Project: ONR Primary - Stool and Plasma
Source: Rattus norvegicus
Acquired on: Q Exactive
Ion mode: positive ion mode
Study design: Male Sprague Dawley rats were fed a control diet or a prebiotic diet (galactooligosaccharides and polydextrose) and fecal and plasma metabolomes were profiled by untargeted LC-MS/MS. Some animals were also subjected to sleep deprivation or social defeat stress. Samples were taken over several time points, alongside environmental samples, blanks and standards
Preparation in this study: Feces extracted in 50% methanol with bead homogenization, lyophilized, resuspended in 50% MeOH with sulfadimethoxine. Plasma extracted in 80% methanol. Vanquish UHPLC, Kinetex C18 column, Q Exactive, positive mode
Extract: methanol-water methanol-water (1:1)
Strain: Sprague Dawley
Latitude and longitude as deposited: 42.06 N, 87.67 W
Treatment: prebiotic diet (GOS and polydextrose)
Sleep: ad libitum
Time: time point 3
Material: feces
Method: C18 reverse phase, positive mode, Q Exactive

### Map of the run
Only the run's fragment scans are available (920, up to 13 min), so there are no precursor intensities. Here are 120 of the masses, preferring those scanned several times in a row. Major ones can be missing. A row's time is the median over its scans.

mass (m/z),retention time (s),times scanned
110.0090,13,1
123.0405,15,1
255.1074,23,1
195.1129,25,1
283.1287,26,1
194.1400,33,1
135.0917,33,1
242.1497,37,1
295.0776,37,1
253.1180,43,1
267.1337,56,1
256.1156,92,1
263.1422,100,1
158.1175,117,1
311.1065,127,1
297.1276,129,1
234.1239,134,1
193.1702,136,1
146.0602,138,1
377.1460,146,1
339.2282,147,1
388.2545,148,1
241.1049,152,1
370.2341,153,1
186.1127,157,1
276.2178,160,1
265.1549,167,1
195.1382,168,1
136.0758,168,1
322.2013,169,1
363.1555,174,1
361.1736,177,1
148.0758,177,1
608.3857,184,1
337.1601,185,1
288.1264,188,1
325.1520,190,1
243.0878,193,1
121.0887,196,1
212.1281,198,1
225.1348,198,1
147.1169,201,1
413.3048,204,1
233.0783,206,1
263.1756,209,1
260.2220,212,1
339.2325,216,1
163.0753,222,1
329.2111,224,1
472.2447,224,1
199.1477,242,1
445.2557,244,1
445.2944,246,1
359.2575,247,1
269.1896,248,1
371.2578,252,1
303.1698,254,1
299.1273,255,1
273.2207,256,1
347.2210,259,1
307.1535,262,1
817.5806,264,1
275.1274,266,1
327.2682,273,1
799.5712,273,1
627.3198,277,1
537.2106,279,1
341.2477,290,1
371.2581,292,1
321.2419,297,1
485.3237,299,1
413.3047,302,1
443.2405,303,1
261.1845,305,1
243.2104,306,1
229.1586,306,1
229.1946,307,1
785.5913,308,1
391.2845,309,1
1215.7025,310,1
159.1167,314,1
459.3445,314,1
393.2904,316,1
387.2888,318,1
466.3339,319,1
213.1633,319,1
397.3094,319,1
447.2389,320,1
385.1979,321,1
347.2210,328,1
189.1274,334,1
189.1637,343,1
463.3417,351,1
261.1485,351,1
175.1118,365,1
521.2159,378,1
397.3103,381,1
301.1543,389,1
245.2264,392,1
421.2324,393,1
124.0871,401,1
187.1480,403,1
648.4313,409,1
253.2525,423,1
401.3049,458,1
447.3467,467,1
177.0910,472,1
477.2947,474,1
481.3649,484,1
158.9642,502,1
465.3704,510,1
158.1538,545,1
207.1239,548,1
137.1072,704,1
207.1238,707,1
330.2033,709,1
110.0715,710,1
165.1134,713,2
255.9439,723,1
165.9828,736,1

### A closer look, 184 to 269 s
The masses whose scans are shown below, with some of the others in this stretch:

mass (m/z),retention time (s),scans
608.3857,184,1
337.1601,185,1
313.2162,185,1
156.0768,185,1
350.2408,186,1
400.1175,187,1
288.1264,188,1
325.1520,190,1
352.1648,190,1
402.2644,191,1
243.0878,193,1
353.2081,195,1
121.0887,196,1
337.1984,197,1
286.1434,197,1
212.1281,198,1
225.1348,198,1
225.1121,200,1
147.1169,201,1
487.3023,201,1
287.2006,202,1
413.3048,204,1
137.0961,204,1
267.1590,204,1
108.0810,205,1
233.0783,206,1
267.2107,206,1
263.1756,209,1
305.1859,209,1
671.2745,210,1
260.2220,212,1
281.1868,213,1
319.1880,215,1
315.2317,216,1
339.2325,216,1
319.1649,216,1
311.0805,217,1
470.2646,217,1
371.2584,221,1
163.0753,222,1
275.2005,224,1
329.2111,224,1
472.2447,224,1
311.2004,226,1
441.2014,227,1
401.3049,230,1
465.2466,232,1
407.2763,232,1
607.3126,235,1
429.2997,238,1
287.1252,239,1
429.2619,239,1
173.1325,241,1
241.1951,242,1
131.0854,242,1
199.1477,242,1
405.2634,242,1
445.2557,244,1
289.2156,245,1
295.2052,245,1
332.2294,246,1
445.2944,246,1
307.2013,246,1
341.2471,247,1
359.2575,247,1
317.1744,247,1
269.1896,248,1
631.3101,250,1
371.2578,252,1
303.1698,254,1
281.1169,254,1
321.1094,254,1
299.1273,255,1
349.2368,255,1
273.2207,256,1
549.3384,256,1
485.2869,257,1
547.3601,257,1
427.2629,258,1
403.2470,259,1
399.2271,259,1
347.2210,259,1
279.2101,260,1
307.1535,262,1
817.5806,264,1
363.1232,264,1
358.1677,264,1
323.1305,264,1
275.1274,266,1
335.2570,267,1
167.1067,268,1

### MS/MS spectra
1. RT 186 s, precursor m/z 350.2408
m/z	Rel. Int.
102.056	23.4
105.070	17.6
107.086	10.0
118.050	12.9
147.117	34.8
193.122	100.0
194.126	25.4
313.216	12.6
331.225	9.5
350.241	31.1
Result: Tentative composition C21H33O4+. What was isolated is the M+1 isotope of that ion.

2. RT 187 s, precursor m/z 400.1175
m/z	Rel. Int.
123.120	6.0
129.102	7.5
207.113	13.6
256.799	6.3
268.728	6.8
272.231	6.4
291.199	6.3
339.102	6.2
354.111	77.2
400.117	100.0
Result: Tentative composition C24H18NO5+. A better scan would help confirm this.

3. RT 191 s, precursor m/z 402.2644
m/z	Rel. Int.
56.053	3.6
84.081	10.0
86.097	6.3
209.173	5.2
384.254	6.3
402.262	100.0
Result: Tentative composition C24H36NO4+. A better scan would help confirm this.
Assigned peaks: 402.262 C24H36NO4+ precursor | 384.254 C24H34NO3+ | 86.097 C5H12N+ | 84.081 C5H10N+
Ranked candidates: Aspochalasin E, CC1=CC2C=C(C)C(C)C3C(CC(C)C)NC(=O)C23C(=O)CC(O)C(O)C(O)CC1 as [M+H-H2O]+ 14% | Aspochalasin S, CC1=CC2C=C(C)C(C)C3C(CC(C)C)NC(=O)C23C(=O)CC(O)C(=O)CCC1 as [M+H]+ 9% | Flavipesine A, C=C1CCC(O)C23CCC(O)(O2)C24C(=O)NC(CC(C)C)C2C(C)C(C)=CC4C13 as [M+H]+ 5% | none of these 72%

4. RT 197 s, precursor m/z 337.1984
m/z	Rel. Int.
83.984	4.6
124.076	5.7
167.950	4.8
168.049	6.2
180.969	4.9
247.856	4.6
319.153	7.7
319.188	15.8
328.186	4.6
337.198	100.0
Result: Mass differences fit H2O to 319.188. By mass alone: 124.076 C7H10NO+.

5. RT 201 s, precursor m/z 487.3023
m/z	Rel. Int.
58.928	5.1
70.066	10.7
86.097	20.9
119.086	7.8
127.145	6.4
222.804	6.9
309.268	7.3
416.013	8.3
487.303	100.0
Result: By mass alone: 119.086 C9H11+, 86.097 C5H12N+. Possible markers: 86.097 (leucine or isoleucine immonium).

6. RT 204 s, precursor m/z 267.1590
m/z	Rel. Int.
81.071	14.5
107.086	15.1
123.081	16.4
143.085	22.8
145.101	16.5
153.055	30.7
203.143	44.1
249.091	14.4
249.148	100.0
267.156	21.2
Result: Likely formula C15H22O4 ([M+H]+, ion C15H23O4+).
Assigned peaks: 267.156 C15H23O4+ precursor | 203.143 C14H19O+ | 153.055 C8H9O3+ | 145.101 C11H13+ | 143.085 C11H11+ | 123.081 C8H11O+ | 107.086 C8H11+ | 81.071 C6H9+

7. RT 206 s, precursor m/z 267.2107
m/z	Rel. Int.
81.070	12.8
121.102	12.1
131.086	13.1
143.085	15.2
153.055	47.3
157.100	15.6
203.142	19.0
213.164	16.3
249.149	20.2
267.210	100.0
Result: Tentative composition C20H27+. A better scan would help confirm this.

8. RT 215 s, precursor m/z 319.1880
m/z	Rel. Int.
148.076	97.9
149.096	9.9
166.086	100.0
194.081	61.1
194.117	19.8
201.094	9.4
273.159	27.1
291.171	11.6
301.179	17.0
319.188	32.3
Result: Mass differences fit H2O to 301.179.

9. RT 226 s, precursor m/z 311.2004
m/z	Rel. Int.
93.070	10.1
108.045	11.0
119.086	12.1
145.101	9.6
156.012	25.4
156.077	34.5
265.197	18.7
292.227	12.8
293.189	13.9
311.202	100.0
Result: The ion is C21H27O2+.
Assigned peaks: 311.202 C21H27O2+ precursor | 145.101 C11H13+ | 119.086 C9H11+ | 93.070 C7H9+

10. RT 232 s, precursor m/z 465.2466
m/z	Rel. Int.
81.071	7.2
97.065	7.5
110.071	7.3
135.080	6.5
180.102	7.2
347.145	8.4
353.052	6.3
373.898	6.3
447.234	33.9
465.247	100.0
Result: By mass alone: 135.080 C9H11O+, 110.071 C5H8N3+, 97.065 C6H9O+, 81.071 C6H9+. Possible markers: 110.071 (histidine immonium).

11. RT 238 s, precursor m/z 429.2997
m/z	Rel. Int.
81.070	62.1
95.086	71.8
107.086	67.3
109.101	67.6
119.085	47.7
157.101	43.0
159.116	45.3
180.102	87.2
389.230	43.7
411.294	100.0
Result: The ion is C27H41O4+.
Assigned peaks: 159.116 C12H15+ | 157.101 C12H13+ | 119.085 C9H11+ | 109.101 C8H13+ | 107.086 C8H11+ | 95.086 C7H11+ | 81.070 C6H9+

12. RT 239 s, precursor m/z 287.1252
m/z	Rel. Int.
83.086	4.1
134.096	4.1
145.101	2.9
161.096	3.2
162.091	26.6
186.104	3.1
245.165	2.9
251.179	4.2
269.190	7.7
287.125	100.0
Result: Likely formula C15H20O4 ([M+Na]+, ion C15H20NaO4+).

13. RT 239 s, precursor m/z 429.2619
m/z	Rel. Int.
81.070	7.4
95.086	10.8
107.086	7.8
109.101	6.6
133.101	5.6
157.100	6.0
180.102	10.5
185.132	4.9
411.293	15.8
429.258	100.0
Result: By mass alone: 133.101 C10H13+, 109.101 C8H13+, 107.086 C8H11+, 95.086 C7H11+, 81.070 C6H9+.

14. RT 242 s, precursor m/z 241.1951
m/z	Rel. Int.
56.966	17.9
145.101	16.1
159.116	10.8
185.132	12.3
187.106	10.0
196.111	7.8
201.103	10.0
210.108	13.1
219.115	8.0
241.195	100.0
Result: Likely formula C18H28O2 ([M+H-2H2O]+, ion C18H25+).
Assigned peaks: 241.195 C18H25+ precursor | 185.132 C14H17+ | 159.116 C12H15+ | 145.101 C11H13+
Ranked candidates: 19 norandrosterone, CC12CCC3C4CCC(O)CC4CCC3C1CCC2=O as [M+H-2H2O]+ 22% | CC1=C2CCC3C4=C(CCC3C2CC1)CC(O)CC4 as [M+H-H2O]+ 9% | none of these 69%

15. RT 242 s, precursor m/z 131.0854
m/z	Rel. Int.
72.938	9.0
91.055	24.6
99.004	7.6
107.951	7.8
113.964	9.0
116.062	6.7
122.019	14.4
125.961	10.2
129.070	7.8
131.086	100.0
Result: By mass alone: 129.070 C10H9+, 91.055 C7H7+. Possible markers: 91.055 (benzyl or tropylium).

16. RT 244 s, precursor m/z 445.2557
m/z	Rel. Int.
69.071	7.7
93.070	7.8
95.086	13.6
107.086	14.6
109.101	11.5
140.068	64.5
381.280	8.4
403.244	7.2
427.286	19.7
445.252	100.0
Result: By mass alone: 109.101 C8H13+, 107.086 C8H11+, 95.086 C7H11+, 93.070 C7H9+.

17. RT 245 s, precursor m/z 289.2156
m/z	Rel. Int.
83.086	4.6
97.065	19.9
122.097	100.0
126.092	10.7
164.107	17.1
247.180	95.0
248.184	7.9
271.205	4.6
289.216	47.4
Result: Tentative composition C19H29O2+. A better scan would help confirm this. Much of the strong signal is not assigned to this ion.

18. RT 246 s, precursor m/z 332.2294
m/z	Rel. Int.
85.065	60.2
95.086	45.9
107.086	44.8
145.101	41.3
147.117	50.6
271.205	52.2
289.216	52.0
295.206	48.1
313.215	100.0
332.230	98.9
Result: Tentative composition C21H31O3+. What was isolated is the M+1 isotope of that ion.

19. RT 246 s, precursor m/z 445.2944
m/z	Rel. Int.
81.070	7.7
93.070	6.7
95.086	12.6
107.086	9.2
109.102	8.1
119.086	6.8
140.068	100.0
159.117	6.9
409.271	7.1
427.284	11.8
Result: The ion is C27H41O5+. Much of the strong signal is not assigned to this ion.

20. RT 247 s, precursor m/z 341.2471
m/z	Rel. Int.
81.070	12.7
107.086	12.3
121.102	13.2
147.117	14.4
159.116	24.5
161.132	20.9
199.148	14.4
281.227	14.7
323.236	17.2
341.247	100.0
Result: Likely formula C23H36O4 ([M+H-2H2O]+, ion C23H33O2+). Class: Steroids and steroid derivatives.
Assigned peaks: 341.247 C23H33O2+ precursor | 281.227 C21H29+ | 199.148 C15H19+ | 161.132 C12H17+ | 159.116 C12H15+ | 147.117 C11H15+ | 121.102 C9H13+ | 107.086 C8H11+ | 81.070 C6H9+

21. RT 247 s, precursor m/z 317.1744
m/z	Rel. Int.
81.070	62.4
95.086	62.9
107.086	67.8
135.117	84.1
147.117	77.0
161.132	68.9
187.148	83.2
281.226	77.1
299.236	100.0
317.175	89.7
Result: Tentative composition C19H25O4+. A better scan would help confirm this.
Assigned peaks: 317.175 C19H25O4+ precursor | 187.148 C14H19+ | 161.132 C12H17+ | 147.117 C11H15+ | 135.117 C10H15+ | 107.086 C8H11+ | 95.086 C7H11+ | 81.070 C6H9+

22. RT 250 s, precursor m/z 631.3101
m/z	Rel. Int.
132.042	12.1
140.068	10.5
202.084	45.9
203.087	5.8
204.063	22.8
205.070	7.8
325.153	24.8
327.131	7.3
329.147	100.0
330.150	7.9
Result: Tentative composition C33H44N4NaO7+.
Assigned peaks: 325.153 C17H22N2NaO3+ | 204.063 C9H11NNaO3+ | 202.084 C10H13NNaO2+ | 140.068 C5H11NNaO2+ | 132.042 C6H7NNaO+
Ranked candidates for C33H44N4O7 [M+Na]+: CCC1=C(C)C(Cc2[nH]c(Cc3[nH]c(CC4NC(=O)C(C)=C4CCO)c(C)c3CCC(=O)O)c(CCC(=O)O)c2C)NC1=O 25% | none of these 75%

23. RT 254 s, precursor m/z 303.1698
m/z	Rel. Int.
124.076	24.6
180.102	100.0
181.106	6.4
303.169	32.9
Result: Tentative composition C17H23N2O3+.
Assigned peaks: 303.169 C17H23N2O3+ precursor | 180.102 C10H14NO2+ | 124.076 C7H10NO+

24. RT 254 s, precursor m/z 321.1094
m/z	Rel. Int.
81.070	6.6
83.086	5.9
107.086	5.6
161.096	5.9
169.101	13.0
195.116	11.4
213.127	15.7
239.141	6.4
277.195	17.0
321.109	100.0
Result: The ion is C18H18NaO4+. Another ion of the same compound would help confirm this.
Assigned peaks: 321.109 C18H18NaO4+ precursor | 213.127 C15H17O+ | 195.116 C15H15+ | 169.101 C13H13+ | 161.096 C11H13O+ | 107.086 C8H11+ | 83.086 C6H11+ | 81.070 C6H9+

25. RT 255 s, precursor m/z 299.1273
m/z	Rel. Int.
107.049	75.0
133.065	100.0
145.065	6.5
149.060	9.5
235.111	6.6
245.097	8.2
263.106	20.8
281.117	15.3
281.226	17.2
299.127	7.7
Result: Tentative: Enterolactone (C18H18O4, [M+H]+), O=C1OCC(Cc2cccc(O)c2)C1Cc1cccc(O)c1, or a close isomer. Belongs to Lignans, neolignans and related compounds > Furanoid lignans.
Assigned peaks: 299.127 C18H19O4+ precursor | 281.117 C18H17O3+ | 263.106 C18H15O2+ | 245.097 C18H13O+ | 235.111 C17H15O+ | 149.060 C9H9O2+ | 145.065 C10H9O+ | 133.065 C9H9O+ | 107.049 C7H7O+

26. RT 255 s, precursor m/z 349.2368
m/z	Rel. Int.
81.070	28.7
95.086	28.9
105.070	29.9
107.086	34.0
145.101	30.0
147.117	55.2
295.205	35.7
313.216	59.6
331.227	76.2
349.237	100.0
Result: [M+H]+ of C21H32O4; a weak lead is Alfadolone, CC12CC(=O)C3C(CCC4CC(O)CCC43C)C1CCC2C(=O)CO or something close to it.
Assigned peaks: 349.237 C21H33O4+ precursor | 331.227 C21H31O3+ | 313.216 C21H29O2+ | 295.205 C21H27O+ | 147.117 C11H15+ | 145.101 C11H13+ | 107.086 C8H11+ | 105.070 C8H9+ | 95.086 C7H11+ | 81.070 C6H9+
Ranked candidates for C21H32O4 [M+H]+: Alfadolone, CC12CC(=O)C3C(CCC4CC(O)CCC43C)C1CCC2C(=O)CO 23% | CC(=O)C1(O)CCC2C3CCC4CC(O)CCC4(C)C3C(=O)CC21C 20% | CC(=O)C1CCC2C3CCC4CC(O)C(O)CC4(C)C3C(=O)CC12C 7% | none of these 50%

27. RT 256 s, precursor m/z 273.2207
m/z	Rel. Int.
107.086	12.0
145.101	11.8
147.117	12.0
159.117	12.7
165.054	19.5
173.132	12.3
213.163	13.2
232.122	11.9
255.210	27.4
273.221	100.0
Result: The ion is C19H29O+.
Assigned peaks: 273.221 C19H29O+ precursor | 173.132 C13H17+ | 159.117 C12H15+ | 147.117 C11H15+ | 145.101 C11H13+ | 107.086 C8H11+
Ranked candidates: Androsterone, CC12CCC3C(CCC4CC(O)CCC43C)C1CCC2=O as [M+H-H2O]+ 48% | 5a-Androst-3-en-17-one, CC12CCC3C(CCC4C=CCCC43C)C1CCC2=O as [M+H]+ 5% | none of these 47%

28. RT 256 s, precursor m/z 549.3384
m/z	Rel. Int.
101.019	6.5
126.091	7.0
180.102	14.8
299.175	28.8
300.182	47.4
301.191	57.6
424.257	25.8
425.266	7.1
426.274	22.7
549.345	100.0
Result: By mass alone: 126.091 C7H12NO+.

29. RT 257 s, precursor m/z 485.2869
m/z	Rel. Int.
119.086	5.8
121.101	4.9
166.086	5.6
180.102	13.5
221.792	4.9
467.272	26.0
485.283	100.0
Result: By mass alone: 121.101 C9H13+, 119.086 C9H11+.

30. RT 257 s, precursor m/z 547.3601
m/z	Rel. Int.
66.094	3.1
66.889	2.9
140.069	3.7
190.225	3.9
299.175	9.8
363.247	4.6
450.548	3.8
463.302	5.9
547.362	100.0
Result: Tentative composition C30H52NaO7+. A better scan would help confirm this.

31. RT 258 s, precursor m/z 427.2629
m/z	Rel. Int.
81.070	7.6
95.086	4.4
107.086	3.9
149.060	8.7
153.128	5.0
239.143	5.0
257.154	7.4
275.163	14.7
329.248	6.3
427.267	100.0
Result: By mass alone: 153.128 C10H17O+, 107.086 C8H11+, 95.086 C7H11+, 81.070 C6H9+.

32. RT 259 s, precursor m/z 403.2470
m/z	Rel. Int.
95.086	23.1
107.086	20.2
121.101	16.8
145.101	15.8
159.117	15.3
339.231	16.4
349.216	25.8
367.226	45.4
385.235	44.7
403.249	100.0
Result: Likely formula C24H34O5 ([M+H]+, ion C24H35O5+). Class: Steroids and steroid derivatives.
Assigned peaks: 403.249 C24H35O5+ precursor | 367.226 C24H31O3+ | 349.216 C24H29O2+ | 339.231 C23H31O2+ | 159.117 C12H15+ | 145.101 C11H13+ | 121.101 C9H13+ | 107.086 C8H11+ | 95.086 C7H11+

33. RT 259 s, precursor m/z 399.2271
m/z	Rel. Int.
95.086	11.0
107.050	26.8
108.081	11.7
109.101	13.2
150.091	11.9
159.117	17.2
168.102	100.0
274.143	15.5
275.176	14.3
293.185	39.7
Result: By mass alone: 159.117 C12H15+, 150.091 C9H12NO+, 109.101 C8H13+, 108.081 C7H10N+, 107.050 C7H7O+, 95.086 C7H11+. Candidate ion formulas, none certain: C23H31N2O4+ 0.22.

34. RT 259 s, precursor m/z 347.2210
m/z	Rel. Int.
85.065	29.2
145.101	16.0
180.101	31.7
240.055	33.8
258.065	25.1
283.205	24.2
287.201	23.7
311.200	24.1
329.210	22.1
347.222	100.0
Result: Likely formula C21H30O4 ([M+H]+, ion C21H31O4+).
Assigned peaks: 347.222 C21H31O4+ precursor | 311.200 C21H27O2+ | 287.201 C19H27O2+ | 283.205 C20H27O+ | 145.101 C11H13+ | 85.065 C5H9O+
Ranked candidates: CC(=O)C1CCC2C3=CC(=O)C4CC(O)C(O)CC4(C)C3CCC12C as [M+H]+ 13% | 21-hydroxy-5beta-pregnane-3,11,20-trione, CC12CC(=O)C3C(CCC4CC(=O)CCC43C)C1CCC2C(=O)CO as [M+H]+ 4% | Tetrahydrocortisone, CC12CCC(O)CC1CCC1C2C(=O)CC2(C)C1CCC2(O)C(=O)CO as [M+H-H2O]+ 4% | none of these 79%

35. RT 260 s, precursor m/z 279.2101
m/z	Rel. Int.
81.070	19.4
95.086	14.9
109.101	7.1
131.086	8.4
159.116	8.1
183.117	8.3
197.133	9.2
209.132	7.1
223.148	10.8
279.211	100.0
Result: Tentative composition C21H27+. A better scan would help confirm this.
Assigned peaks: 279.211 C21H27+ precursor | 223.148 C17H19+ | 209.132 C16H17+ | 197.133 C15H17+ | 183.117 C14H15+ | 159.116 C12H15+ | 131.086 C10H11+ | 109.101 C8H13+ | 95.086 C7H11+ | 81.070 C6H9+

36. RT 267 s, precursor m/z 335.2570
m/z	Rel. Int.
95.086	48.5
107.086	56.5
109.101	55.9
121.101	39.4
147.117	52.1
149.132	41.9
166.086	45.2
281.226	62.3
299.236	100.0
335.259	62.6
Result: The ion is C21H35O3+. Class: Steroids and steroid derivatives.
Assigned peaks: 335.259 C21H35O3+ precursor | 281.226 C21H29+ | 149.132 C11H17+ | 147.117 C11H15+ | 121.101 C9H13+ | 109.101 C8H13+ | 107.086 C8H11+ | 95.086 C7H11+

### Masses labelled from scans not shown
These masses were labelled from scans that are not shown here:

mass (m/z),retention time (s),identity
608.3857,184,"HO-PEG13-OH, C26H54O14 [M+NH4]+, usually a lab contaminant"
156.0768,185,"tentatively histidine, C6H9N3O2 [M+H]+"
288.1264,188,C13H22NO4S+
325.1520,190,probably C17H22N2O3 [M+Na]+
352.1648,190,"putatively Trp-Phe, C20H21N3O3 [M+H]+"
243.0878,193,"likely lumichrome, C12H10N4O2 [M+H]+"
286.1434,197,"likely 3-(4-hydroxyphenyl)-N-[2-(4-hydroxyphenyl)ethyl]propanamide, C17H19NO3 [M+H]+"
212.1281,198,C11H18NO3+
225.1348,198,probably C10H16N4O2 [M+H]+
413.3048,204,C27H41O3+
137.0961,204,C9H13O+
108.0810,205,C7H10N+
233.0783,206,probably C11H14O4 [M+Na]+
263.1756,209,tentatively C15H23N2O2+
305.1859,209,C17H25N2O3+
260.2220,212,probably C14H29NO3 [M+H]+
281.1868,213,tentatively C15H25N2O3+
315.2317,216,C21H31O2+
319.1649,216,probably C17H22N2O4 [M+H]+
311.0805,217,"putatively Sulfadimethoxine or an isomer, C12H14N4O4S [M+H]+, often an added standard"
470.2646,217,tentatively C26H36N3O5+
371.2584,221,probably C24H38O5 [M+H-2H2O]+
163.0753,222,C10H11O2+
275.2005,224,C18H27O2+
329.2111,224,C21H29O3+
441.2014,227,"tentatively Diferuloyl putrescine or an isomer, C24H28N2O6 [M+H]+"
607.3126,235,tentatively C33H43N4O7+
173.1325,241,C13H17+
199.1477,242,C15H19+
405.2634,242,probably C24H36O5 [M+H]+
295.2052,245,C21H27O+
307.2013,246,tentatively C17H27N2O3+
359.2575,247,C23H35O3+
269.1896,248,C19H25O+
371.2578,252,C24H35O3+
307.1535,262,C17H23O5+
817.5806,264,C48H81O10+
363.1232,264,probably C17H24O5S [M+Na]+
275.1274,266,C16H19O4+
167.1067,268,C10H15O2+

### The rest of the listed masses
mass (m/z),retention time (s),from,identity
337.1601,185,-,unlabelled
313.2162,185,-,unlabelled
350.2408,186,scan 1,perhaps an isotope peak of C21H33O4+
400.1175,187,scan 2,tentatively C24H18NO5+
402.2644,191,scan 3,tentatively C24H36NO4+
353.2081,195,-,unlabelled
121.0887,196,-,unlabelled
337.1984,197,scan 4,unlabelled
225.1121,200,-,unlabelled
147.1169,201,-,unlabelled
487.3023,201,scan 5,unlabelled
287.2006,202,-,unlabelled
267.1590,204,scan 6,probably C15H22O4 [M+H]+
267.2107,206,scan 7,tentatively C20H27+
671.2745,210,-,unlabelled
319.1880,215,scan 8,unlabelled
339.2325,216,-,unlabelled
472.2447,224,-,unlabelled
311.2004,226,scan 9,C21H27O2+
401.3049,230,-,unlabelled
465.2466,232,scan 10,unlabelled
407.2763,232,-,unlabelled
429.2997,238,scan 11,C27H41O4+
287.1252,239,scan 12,probably C15H20O4 [M+Na]+
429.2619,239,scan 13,unlabelled
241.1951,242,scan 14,probably C18H28O2 [M+H-2H2O]+
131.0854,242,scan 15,unlabelled
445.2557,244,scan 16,unlabelled
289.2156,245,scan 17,tentatively C19H29O2+ (the spectrum may be mixed)
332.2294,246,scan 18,perhaps an isotope peak of C21H31O3+
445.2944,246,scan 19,probably C27H41O5+ (the spectrum may be mixed)
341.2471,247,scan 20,probably C23H36O4 [M+H-2H2O]+
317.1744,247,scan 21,tentatively C19H25O4+
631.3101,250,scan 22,tentatively C33H44N4NaO7+
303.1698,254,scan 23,tentatively C17H23N2O3+
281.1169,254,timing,probably [M+H-H2O]+ of the molecule that gives 299.1273 (tentatively Enterolactone or an isomer)
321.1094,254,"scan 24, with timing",probably [M+Na]+ of the molecule that gives 299.1273 (tentatively Enterolactone or an isomer)
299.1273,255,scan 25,"tentatively Enterolactone or an isomer, C18H18O4 [M+H]+"
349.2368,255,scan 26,"tentatively Alfadolone or an isomer, C21H32O4 [M+H]+"
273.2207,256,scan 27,C19H29O+
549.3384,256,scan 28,unlabelled
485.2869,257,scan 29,unlabelled
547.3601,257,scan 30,tentatively C30H52NaO7+
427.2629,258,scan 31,unlabelled
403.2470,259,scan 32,probably C24H34O5 [M+H]+
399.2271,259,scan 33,unlabelled
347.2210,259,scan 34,probably C21H30O4 [M+H]+
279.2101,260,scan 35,tentatively C21H27+
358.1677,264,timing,probably [M+NH4]+ of the molecule that gives 363.1232 (C17H24O5S)
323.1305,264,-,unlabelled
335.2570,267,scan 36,C21H35O3+

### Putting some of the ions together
- At 255 s, 3 masses probably come from one molecule, tentatively Enterolactone or an isomer (C18H18O4): 299.1273 [M+H]+, 321.1094 [M+Na]+ and 281.1169 [M+H-H2O]+.
- At 264 s, 2 masses probably come from one molecule, C17H24O5S: 363.1232 [M+Na]+ and 358.1677 [M+NH4]+.